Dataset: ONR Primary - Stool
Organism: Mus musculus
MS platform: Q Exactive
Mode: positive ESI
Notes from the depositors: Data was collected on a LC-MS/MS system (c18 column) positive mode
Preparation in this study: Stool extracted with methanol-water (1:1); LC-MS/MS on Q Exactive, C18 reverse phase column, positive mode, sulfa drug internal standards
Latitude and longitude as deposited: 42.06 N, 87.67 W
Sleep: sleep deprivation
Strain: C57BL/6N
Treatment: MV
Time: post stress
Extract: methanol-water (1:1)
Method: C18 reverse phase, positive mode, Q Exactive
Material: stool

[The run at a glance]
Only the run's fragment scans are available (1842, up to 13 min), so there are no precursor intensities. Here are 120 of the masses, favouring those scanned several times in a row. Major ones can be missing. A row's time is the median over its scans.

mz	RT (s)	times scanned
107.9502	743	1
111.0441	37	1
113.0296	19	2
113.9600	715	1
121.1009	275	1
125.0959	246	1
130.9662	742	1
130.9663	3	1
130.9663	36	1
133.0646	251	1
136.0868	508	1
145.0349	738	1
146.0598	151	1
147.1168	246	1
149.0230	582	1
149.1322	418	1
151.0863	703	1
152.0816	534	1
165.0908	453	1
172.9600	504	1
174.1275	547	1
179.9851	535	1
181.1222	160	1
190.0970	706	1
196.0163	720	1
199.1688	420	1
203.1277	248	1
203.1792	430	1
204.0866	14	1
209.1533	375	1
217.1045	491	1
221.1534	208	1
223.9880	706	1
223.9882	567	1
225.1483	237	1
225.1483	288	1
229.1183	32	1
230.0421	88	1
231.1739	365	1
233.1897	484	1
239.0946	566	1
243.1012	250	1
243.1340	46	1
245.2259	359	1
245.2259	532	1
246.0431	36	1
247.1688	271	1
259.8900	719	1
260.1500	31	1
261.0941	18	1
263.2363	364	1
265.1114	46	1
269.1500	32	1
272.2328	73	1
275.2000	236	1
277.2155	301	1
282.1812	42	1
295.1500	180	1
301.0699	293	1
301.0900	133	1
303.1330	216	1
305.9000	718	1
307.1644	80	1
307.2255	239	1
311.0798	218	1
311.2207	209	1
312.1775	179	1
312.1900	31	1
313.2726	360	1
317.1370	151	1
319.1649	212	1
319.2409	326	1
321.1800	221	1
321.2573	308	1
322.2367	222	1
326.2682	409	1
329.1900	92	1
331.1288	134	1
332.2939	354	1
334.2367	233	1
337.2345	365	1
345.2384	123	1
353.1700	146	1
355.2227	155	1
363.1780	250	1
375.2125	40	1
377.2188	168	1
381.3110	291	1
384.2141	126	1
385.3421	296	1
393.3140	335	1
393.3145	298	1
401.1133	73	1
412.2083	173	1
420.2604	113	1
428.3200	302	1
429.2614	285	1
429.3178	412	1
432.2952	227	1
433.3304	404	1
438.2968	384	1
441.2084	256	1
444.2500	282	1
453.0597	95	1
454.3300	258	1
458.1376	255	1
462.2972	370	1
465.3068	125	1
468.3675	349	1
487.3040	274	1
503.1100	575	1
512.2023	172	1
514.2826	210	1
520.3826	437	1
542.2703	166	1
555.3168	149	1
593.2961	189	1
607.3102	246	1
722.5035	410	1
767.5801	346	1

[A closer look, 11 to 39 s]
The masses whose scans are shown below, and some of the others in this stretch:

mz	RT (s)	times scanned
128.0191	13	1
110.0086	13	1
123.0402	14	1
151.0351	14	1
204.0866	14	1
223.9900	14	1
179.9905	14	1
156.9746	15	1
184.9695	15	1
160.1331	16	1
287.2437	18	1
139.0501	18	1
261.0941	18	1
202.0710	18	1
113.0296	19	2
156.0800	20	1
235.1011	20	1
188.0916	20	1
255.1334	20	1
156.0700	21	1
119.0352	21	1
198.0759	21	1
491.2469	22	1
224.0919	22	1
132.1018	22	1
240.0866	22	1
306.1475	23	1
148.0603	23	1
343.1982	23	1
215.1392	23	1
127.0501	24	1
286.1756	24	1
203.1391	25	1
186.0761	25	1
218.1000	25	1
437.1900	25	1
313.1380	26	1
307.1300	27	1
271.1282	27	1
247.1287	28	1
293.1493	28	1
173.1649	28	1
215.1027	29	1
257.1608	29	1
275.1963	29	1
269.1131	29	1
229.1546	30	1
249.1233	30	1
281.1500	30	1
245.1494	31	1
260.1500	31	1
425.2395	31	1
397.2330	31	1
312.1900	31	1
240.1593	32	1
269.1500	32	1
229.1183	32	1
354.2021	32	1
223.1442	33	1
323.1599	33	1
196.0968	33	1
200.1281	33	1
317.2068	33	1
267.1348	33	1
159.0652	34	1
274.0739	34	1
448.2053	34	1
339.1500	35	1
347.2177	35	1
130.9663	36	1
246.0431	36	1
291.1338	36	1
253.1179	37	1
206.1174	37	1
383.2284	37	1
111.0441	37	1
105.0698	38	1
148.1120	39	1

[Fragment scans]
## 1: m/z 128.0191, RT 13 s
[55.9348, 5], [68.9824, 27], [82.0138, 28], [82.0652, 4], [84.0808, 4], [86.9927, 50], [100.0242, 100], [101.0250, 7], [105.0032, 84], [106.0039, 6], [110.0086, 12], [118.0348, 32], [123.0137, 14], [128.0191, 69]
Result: Probably not a sample metabolite as such: magnesium adduct ion, MgC3H6NO3+. (p = 0.73)

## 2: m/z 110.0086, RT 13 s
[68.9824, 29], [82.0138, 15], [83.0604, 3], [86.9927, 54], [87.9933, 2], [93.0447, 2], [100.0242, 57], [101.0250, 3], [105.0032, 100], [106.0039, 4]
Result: Probably not a sample metabolite as such: magnesium adduct ion, MgC3H4NO2+. (p = 0.96)

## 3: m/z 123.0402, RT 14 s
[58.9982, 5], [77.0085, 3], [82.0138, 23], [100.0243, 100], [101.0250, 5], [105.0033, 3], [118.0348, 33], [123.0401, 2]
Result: Probably not a sample metabolite as such: magnesium adduct ion, MgC4H7N2O+. (p = 0.89)

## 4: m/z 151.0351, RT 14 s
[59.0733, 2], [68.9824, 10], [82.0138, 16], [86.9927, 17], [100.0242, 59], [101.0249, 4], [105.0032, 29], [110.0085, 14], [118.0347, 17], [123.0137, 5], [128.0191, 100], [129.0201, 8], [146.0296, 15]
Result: Probably not a sample metabolite as such: magnesium adduct ion, MgC5H7N2O2+. (p = 0.79)

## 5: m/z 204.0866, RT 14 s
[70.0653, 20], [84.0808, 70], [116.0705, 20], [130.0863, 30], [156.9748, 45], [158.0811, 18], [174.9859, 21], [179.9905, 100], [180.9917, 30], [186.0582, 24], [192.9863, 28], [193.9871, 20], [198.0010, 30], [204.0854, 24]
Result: Composition C8H14NO5+; not identified further. A better scan would help confirm this. Much of the strong signal is not assigned to this ion.

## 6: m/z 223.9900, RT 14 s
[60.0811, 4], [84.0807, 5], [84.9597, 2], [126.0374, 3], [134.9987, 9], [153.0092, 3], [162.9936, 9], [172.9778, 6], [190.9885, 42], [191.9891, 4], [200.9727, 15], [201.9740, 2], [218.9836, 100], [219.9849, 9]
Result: Likely metal adduct ion. (p = 0.58)

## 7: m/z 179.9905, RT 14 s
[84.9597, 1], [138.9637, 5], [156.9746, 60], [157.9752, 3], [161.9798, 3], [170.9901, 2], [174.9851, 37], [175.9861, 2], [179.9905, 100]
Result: Likely inorganic or metal-containing ion. (p = 0.80)

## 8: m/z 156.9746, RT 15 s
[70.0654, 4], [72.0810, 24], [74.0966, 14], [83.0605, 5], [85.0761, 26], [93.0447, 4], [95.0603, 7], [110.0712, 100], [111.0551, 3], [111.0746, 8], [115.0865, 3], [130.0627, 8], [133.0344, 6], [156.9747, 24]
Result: No confident match or formula.

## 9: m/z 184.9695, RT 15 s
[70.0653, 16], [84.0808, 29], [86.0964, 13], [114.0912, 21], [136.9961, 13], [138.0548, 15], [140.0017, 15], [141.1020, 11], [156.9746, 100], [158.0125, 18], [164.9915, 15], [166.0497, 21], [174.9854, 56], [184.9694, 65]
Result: Mass differences fit CO to 156.9746.

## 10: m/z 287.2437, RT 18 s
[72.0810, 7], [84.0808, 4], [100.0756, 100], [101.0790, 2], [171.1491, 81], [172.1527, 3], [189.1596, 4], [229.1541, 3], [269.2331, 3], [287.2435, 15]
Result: [M+H]+ of C14H30N4O2, probably N1,N12-Diacetylspermine, CC(=O)NCCCNCCCCNCCCNC(C)=O. (p = 0.73). Class: Carboximidic acids and derivatives.
Annotated peaks: m/z 287.2435 precursor; m/z 189.1596 C9H21N2O2+ (loss of C5H10N2); m/z 171.1491 C9H19N2O+; m/z 100.0756 C5H10NO+; m/z 72.0810 C4H10N+
Ranked candidates for C14H30N4O2 [M+H]+: 0.73 N1,N12-Diacetylspermine, CC(=O)NCCCNCCCCNCCCNC(C)=O; 0.27 not listed

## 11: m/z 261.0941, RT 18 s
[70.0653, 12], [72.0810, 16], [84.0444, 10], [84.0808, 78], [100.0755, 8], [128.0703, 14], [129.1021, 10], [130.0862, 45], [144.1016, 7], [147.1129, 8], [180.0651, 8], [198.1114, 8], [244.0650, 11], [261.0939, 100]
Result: Fragments with one fitting formula: 130.0862 C6H12NO2+, 129.1021 C6H13N2O+, 100.0755 C5H10NO+, 84.0808 C5H10N+, 84.0444 C4H6NO+, 72.0810 C4H10N+, 70.0653 C4H8N+. Possible markers: 84.0808 (lysine or pipecolate immonium), 70.0653 (proline immonium). Ranked ion formulas (unconfirmed): C10H14N4NaO3+ 0.16.

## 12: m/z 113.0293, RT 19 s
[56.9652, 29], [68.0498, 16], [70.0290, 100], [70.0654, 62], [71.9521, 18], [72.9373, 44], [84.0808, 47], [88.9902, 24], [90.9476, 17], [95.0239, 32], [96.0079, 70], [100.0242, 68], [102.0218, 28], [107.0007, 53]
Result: Fragments with one fitting formula: 68.0498 C4H6N+.

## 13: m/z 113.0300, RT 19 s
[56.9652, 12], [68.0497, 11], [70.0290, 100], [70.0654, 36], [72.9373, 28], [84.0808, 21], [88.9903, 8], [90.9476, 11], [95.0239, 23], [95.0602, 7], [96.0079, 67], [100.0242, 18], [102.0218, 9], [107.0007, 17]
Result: Fragments with one fitting formula: 68.0497 C4H6N+.

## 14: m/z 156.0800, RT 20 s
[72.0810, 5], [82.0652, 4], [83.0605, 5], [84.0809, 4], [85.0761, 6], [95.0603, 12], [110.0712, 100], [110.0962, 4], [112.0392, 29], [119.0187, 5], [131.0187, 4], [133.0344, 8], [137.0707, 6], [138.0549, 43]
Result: No confident match or formula.

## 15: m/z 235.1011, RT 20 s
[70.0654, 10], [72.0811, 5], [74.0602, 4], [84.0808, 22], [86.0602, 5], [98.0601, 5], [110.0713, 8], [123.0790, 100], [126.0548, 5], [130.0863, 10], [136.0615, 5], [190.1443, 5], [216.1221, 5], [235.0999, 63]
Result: Fragments with one fitting formula: 70.0654 C4H8N+. Ranked ion formulas (unconfirmed): C11H15N4S+ 0.29.

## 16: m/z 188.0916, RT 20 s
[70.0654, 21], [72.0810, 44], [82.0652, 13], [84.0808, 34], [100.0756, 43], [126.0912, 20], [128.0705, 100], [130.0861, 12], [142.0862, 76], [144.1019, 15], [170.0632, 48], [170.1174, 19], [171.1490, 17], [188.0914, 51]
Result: Ion C8H14NO4+, likely [M+H]+ of C8H13NO4; structure open. (p = 0.89).
Annotated peaks: m/z 188.0914 precursor; m/z 144.1019 C7H14NO2+ (loss of CO2); m/z 142.0862 C7H12NO2+ (loss of CH2O2); m/z 130.0861 C6H12NO2+ (loss of C2H2O2); m/z 128.0705 C6H10NO2+ (loss of C2H4O2); m/z 126.0912 C7H12NO+ (loss of CH2O3); m/z 100.0756 C5H10NO+ (loss of C3H4O3); m/z 84.0808 C5H10N+; m/z 82.0652 C5H8N+; m/z 72.0810 C4H10N+; m/z 70.0654 C4H8N+

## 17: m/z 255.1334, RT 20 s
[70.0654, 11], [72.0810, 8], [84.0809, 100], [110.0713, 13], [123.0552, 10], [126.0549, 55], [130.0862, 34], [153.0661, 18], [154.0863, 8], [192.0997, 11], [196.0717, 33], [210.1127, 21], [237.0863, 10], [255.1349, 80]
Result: Ion C12H19N2O4+, likely [M+H]+ of C12H18N2O4; structure open. (p = 0.76).
Annotated peaks: m/z 255.1349 precursor; m/z 210.1127 C11H16NO3+ (loss of CH3NO); m/z 154.0863 C8H12NO2+; m/z 153.0661 C7H9N2O2+; m/z 130.0862 C6H12NO2+; m/z 126.0549 C6H8NO2+; m/z 123.0552 C6H7N2O+; m/z 84.0809 C5H10N+; m/z 72.0810 C4H10N+; m/z 70.0654 C4H8N+
Ranked candidates for C12H18N2O4 [M+H]+: 0.17 Pyridosine, Cc1cc(=O)c(O)cn1CCCCC(N)C(=O)O; 0.06 Furosine, NC(CCCCNCC(=O)c1ccco1)C(=O)O; 0.77 not listed

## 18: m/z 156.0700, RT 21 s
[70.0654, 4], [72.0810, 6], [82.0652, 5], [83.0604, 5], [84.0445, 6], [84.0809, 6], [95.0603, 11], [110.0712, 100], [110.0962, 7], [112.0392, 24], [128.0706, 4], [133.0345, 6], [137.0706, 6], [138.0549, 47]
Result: Fragments with one fitting formula: 110.0962 C7H12N+, 95.0603 C5H7N2+, 84.0809 C5H10N+, 83.0604 C4H7N2+, 82.0652 C5H8N+.

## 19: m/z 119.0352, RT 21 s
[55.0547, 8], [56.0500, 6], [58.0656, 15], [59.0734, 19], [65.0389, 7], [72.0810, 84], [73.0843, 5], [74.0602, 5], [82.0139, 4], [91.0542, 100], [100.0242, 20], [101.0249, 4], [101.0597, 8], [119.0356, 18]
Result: Composition C5H3N4+; not identified further. This ion alone may not settle the call.

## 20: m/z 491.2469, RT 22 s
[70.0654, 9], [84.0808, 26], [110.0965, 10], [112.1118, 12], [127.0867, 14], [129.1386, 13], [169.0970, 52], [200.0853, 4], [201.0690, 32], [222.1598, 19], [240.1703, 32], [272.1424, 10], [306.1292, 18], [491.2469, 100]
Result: Fragments with one fitting formula: 169.0970 C8H13N2O2+, 129.1386 C7H17N2+, 127.0867 C6H11N2O+, 112.1118 C7H14N+, 110.0965 C7H12N+, 84.0808 C5H10N+, 70.0654 C4H8N+. Possible markers: 84.0808 (lysine or pipecolate immonium), 70.0654 (proline immonium).

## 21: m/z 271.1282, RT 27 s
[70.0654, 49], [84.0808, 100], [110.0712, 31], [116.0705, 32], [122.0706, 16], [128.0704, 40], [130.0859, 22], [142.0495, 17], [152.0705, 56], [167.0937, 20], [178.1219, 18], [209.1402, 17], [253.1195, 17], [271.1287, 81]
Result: Ion formula probably C12H19N2O5+. This ion alone may not settle the call. (p = 0.80).
Annotated peaks: m/z 271.1287 precursor; m/z 178.1219 C11H16NO+ (loss of CH3NO4); m/z 167.0937 C9H13NO2+•; m/z 152.0705 C8H10NO2+; m/z 142.0495 C6H8NO3+; m/z 130.0859 C6H12NO2+; m/z 128.0704 C6H10NO2+; m/z 116.0705 C5H10NO2+; m/z 84.0808 C5H10N+; m/z 70.0654 C4H8N+

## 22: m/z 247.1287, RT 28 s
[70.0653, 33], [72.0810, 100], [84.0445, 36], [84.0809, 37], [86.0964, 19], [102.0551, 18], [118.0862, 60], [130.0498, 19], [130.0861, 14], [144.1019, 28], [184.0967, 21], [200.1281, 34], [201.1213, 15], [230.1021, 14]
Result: Ion C10H19N2O5+, likely [M+H]+ of C10H18N2O5; structure open. (p = 0.95). Class: Carboxylic acids and derivatives.
Annotated peaks: m/z 230.1021 C10H16NO5+ (loss of NH3); m/z 184.0967 C9H14NO3+ (loss of CH5NO2); m/z 144.1019 C7H14NO2+; m/z 130.0861 C6H12NO2+; m/z 130.0498 C5H8NO3+; m/z 118.0862 C5H12NO2+; m/z 102.0551 C4H8NO2+; m/z 86.0964 C5H12N+; m/z 84.0809 C5H10N+; m/z 84.0445 C4H6NO+; m/z 72.0810 C4H10N+; m/z 70.0653 C4H8N+
Ranked candidates for C10H18N2O5 [M+H]+: 0.49 gamma-glutamylvaline, CC(C)C(NC(=O)CCC(N)C(=O)O)C(=O)O; 0.09 2-amino-5-[[(1S)-1-carboxybutyl]amino]-5-oxopentanoic acid, CCCC(NC(=O)CCC(N)C(=O)O)C(=O)O; 0.05 H-glu-val-oh, CC(C)C(NC(=O)C(N)CCC(=O)O)C(=O)O; 0.37 not listed

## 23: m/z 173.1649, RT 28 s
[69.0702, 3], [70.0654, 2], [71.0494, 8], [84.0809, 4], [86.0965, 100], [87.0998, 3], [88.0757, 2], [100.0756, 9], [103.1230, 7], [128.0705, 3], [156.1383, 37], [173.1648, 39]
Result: Ion C9H21N2O+, likely [M+H]+ of C9H20N2O; structure open. (p = 0.99). Class: Carboximidic acids and derivatives.
Annotated peaks: m/z 173.1648 precursor; m/z 156.1383 C9H18NO+ (loss of NH3); m/z 103.1230 C5H15N2+ (loss of C4H6O); m/z 100.0756 C5H10NO+ (loss of C4H11N); m/z 86.0965 C5H12N+ (loss of C4H9NO); m/z 84.0809 C5H10N+ (loss of C4H11NO); m/z 71.0494 C4H7O+
Ranked candidates for C9H20N2O [M+H]+: 0.11 N-(5-aminopentyl)butanamide, CCCC(=O)NCCCCCN (in silico); 0.05 N-(5-aminopentyl)-2-methylpropanamide, CC(C)C(=O)NCCCCCN; 0.84 not listed

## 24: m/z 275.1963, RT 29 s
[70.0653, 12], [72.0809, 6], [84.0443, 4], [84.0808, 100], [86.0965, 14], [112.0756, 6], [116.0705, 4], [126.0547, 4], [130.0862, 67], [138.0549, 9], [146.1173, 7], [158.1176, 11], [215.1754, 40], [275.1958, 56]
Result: Ion C13H27N2O4+, likely [M+H]+ of C13H26N2O4; structure open. (p = 0.87). Class: Carboxylic acids and derivatives.
Annotated peaks: m/z 275.1958 precursor; m/z 215.1754 C11H23N2O2+ (loss of C2H4O2); m/z 158.1176 C8H16NO2+; m/z 146.1173 C7H16NO2+; m/z 138.0549 C7H8NO2+; m/z 130.0862 C6H12NO2+; m/z 116.0705 C5H10NO2+; m/z 112.0756 C6H10NO+; m/z 86.0965 C5H12N+; m/z 84.0808 C5H10N+; m/z 84.0443 C4H6NO+; m/z 72.0809 C4H10N+; m/z 70.0653 C4H8N+

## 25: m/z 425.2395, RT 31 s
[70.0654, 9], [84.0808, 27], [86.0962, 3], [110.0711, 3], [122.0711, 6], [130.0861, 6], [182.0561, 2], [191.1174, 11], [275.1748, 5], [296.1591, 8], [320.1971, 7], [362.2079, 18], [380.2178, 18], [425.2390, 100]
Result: Ion formula probably C20H33N4O6+. A better scan would help confirm this. (p = 0.78).
Annotated peaks: m/z 425.2390 precursor; m/z 380.2178 C19H30N3O5+ (loss of CH3NO); m/z 362.2079 C19H28N3O4+ (loss of CH5NO2); m/z 320.1971 C17H26N3O3+; m/z 296.1591 C14H22N3O4+; m/z 275.1748 C16H23N2O2+; m/z 191.1174 C11H15N2O+; m/z 182.0561 C7H8N3O3+; m/z 130.0861 C6H12NO2+; m/z 122.0711 C6H8N3+; m/z 110.0711 C5H8N3+; m/z 86.0962 C5H12N+; m/z 84.0808 C5H10N+; m/z 70.0654 C4H8N+

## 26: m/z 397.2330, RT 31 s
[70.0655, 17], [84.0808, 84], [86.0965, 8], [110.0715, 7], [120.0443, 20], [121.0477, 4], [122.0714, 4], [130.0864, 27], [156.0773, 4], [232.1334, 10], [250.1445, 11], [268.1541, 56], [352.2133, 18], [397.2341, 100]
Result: Fragments with one fitting formula: 130.0864 C6H12NO2+, 86.0965 C5H12N+, 84.0808 C5H10N+, 70.0655 C4H8N+. Possible markers: 84.0808 (lysine or pipecolate immonium), 70.0655 (proline immonium).

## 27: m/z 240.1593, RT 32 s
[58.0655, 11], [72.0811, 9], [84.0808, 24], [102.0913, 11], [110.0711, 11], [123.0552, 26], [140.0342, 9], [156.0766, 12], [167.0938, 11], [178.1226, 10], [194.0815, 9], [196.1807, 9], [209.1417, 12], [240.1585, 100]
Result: Ion formula probably C13H22NO3+. (p = 0.56).
Annotated peaks: m/z 240.1585 precursor; m/z 209.1417 C12H19NO2+•; m/z 178.1226 C11H16NO+ (loss of C2H6O2); m/z 167.0938 C9H13NO2+•; m/z 140.0342 C6H6NO3+; m/z 102.0913 C5H12NO+; m/z 84.0808 C5H10N+; m/z 72.0811 C4H10N+; m/z 58.0655 C3H8N+

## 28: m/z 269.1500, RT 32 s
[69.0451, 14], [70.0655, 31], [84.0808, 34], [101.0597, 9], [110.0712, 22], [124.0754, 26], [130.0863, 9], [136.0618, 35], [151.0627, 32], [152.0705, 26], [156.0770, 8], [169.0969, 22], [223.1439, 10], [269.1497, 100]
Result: Ion formula probably C13H21N2O4+. A better scan would help confirm this. (p = 0.69).
Annotated peaks: m/z 269.1497 precursor; m/z 223.1439 C12H19N2O2+ (loss of CH2O2); m/z 169.0969 C8H13N2O2+; m/z 152.0705 C8H10NO2+; m/z 151.0627 C8H9NO2+•; m/z 130.0863 C6H12NO2+; m/z 124.0754 C7H10NO+; m/z 101.0597 C5H9O2+; m/z 84.0808 C5H10N+; m/z 70.0655 C4H8N+; m/z 69.0451 C3H5N2+

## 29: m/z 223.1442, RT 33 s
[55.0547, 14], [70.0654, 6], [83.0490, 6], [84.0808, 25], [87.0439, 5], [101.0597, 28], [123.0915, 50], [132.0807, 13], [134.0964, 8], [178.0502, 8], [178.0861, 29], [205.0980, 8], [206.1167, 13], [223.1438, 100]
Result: Ion formula probably C12H19N2O2+. (p = 0.64).
Annotated peaks: m/z 223.1438 precursor; m/z 206.1167 C12H16NO2+ (loss of NH3); m/z 178.0861 C10H12NO2+ (loss of C2H7N); m/z 134.0964 C9H12N+ (loss of C3H7NO2); m/z 132.0807 C9H10N+ (loss of C3H9NO2); m/z 123.0915 C7H11N2+; m/z 101.0597 C5H9O2+; m/z 87.0439 C4H7O2+; m/z 84.0808 C5H10N+; m/z 83.0490 C5H7O+; m/z 70.0654 C4H8N+; m/z 55.0547 C4H7+

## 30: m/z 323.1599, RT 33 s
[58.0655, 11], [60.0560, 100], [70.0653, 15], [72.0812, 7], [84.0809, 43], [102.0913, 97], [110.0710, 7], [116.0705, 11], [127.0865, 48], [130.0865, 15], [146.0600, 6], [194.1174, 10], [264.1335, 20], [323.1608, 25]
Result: Mass differences fit C5H7NO3 to 194.1174. Fragments with one fitting formula: 130.0865 C6H12NO2+, 127.0865 C6H11N2O+, 116.0705 C5H10NO2+, 110.0710 C5H8N3+, 102.0913 C5H12NO+, 84.0809 C5H10N+, 72.0812 C4H10N+, 70.0653 C4H8N+, 58.0655 C3H8N+. Possible markers: 84.0809 (lysine or pipecolate immonium).

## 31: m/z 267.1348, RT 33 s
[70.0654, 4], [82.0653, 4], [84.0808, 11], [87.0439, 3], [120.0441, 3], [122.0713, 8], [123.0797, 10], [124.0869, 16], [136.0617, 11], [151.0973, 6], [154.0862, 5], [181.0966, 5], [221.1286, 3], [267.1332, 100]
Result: Ion formula probably C13H19N2O4+. A better scan would help confirm this. (p = 0.74).
Annotated peaks: m/z 267.1332 precursor; m/z 221.1286 C12H17N2O2+ (loss of CH2O2); m/z 181.0966 C9H13N2O2+ (loss of C4H6O2); m/z 154.0862 C8H12NO2+; m/z 151.0973 C6H15O4+; m/z 123.0797 C8H11O+; m/z 120.0441 C7H6NO+; m/z 87.0439 C4H7O2+; m/z 84.0808 C5H10N+; m/z 82.0653 C5H8N+; m/z 70.0654 C4H8N+

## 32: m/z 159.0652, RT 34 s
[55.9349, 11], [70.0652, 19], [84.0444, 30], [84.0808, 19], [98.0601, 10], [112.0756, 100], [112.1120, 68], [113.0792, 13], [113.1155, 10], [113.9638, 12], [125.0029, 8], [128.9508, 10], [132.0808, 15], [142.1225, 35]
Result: Fragments with one fitting formula: 98.0601 C5H8NO+, 84.0444 C4H6NO+. Possible markers: 84.0444 (glutamate or glutamine fragment).

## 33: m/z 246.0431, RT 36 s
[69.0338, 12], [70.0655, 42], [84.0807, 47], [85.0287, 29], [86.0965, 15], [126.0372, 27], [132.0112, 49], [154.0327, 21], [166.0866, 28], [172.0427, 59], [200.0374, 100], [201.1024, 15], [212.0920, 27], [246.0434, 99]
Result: Mass differences fit CH2O2 to 200.0374, C2H2O3 to 172.0427, SO3 to 166.0866. Ranked ion formulas (unconfirmed): C9H12NO5S+ 0.89. If right, neutral C9H11NO5S, [M+H]+. Assuming C9H12NO5S+: fragments: 200.0374 C8H10NO3S+, 172.0427 C7H10NO2S+, 166.0866 C9H12NO2+, 154.0327 C7H8NOS+, 132.0112 C4H6NO2S+, 126.0372 C6H8NS+, 85.0287 C4H5O2+, 84.0807 C5H10N+, 70.0655 C4H8N+, 69.0338 C4H5O+.

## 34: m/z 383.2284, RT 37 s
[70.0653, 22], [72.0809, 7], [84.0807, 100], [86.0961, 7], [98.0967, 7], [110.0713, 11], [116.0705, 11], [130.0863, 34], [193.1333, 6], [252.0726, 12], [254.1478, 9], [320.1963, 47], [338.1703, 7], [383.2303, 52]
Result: Ion formula probably C18H31N4O5+. This ion alone may not settle the call. (p = 0.54).
Annotated peaks: m/z 383.2303 precursor; m/z 338.1703 C16H24N3O5+ (loss of C2H7N); m/z 320.1963 C17H26N3O3+ (loss of CH5NO2); m/z 252.0726 C11H12N2O5+•; m/z 193.1333 C11H17N2O+; m/z 130.0863 C6H12NO2+; m/z 116.0705 C5H10NO2+; m/z 110.0713 C5H8N3+; m/z 98.0967 C6H12N+; m/z 86.0961 C5H12N+; m/z 84.0807 C5H10N+; m/z 72.0809 C4H10N+; m/z 70.0653 C4H8N+

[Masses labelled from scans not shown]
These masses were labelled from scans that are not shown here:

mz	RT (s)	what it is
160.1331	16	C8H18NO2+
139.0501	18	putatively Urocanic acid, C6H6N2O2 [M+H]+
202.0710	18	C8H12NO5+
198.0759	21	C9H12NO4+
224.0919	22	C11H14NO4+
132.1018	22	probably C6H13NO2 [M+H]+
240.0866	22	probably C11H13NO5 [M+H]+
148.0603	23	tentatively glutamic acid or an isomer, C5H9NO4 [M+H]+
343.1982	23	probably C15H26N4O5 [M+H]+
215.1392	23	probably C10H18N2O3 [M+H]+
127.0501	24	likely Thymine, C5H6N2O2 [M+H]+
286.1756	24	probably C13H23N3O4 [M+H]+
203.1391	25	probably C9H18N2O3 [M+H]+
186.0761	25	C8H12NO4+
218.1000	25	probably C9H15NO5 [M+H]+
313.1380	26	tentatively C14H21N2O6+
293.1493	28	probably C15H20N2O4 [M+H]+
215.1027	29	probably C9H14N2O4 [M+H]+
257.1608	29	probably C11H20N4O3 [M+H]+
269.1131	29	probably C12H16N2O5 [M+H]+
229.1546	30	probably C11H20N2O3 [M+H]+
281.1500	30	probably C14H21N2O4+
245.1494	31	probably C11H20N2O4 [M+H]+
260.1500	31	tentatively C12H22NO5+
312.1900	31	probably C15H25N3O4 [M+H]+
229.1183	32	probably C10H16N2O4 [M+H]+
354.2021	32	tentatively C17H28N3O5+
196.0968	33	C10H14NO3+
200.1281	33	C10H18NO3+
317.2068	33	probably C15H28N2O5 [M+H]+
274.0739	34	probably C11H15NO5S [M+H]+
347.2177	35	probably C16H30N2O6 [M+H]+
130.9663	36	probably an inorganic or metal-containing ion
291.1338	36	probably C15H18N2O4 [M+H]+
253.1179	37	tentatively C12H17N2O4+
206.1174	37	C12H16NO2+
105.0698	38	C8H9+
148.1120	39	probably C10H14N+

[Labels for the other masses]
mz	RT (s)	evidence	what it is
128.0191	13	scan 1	probably a magnesium adduct ion
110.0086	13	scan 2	probably a magnesium adduct ion
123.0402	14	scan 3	probably a magnesium adduct ion
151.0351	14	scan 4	probably a magnesium adduct ion
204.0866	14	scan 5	probably C8H14NO5+ (the spectrum may be mixed)
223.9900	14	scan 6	probably a metal adduct ion
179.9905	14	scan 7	probably an inorganic or metal-containing ion
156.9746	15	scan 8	unknown
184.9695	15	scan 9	unknown
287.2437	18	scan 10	likely N1,N12-Diacetylspermine, C14H30N4O2 [M+H]+
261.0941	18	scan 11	unknown
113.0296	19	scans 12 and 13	unknown
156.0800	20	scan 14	unknown
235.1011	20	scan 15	unknown
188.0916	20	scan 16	probably C8H13NO4 [M+H]+
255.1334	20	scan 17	probably C12H18N2O4 [M+H]+
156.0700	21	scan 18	unknown
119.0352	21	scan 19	probably C5H3N4+
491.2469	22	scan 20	unknown
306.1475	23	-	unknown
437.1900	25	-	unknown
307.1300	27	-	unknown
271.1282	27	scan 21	tentatively C12H19N2O5+
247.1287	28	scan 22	probably C10H18N2O5 [M+H]+
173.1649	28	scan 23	probably C9H20N2O [M+H]+
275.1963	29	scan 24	probably C13H26N2O4 [M+H]+
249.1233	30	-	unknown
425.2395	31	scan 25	tentatively C20H33N4O6+
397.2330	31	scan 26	unknown
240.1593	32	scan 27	tentatively C13H22NO3+
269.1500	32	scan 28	tentatively C13H21N2O4+
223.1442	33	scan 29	tentatively C12H19N2O2+
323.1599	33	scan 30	unknown
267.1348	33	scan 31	tentatively C13H19N2O4+
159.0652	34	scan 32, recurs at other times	unknown (perhaps background, or a peak's tail)
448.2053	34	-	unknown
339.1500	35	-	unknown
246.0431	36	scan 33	unknown
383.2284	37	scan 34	tentatively C18H31N4O5+
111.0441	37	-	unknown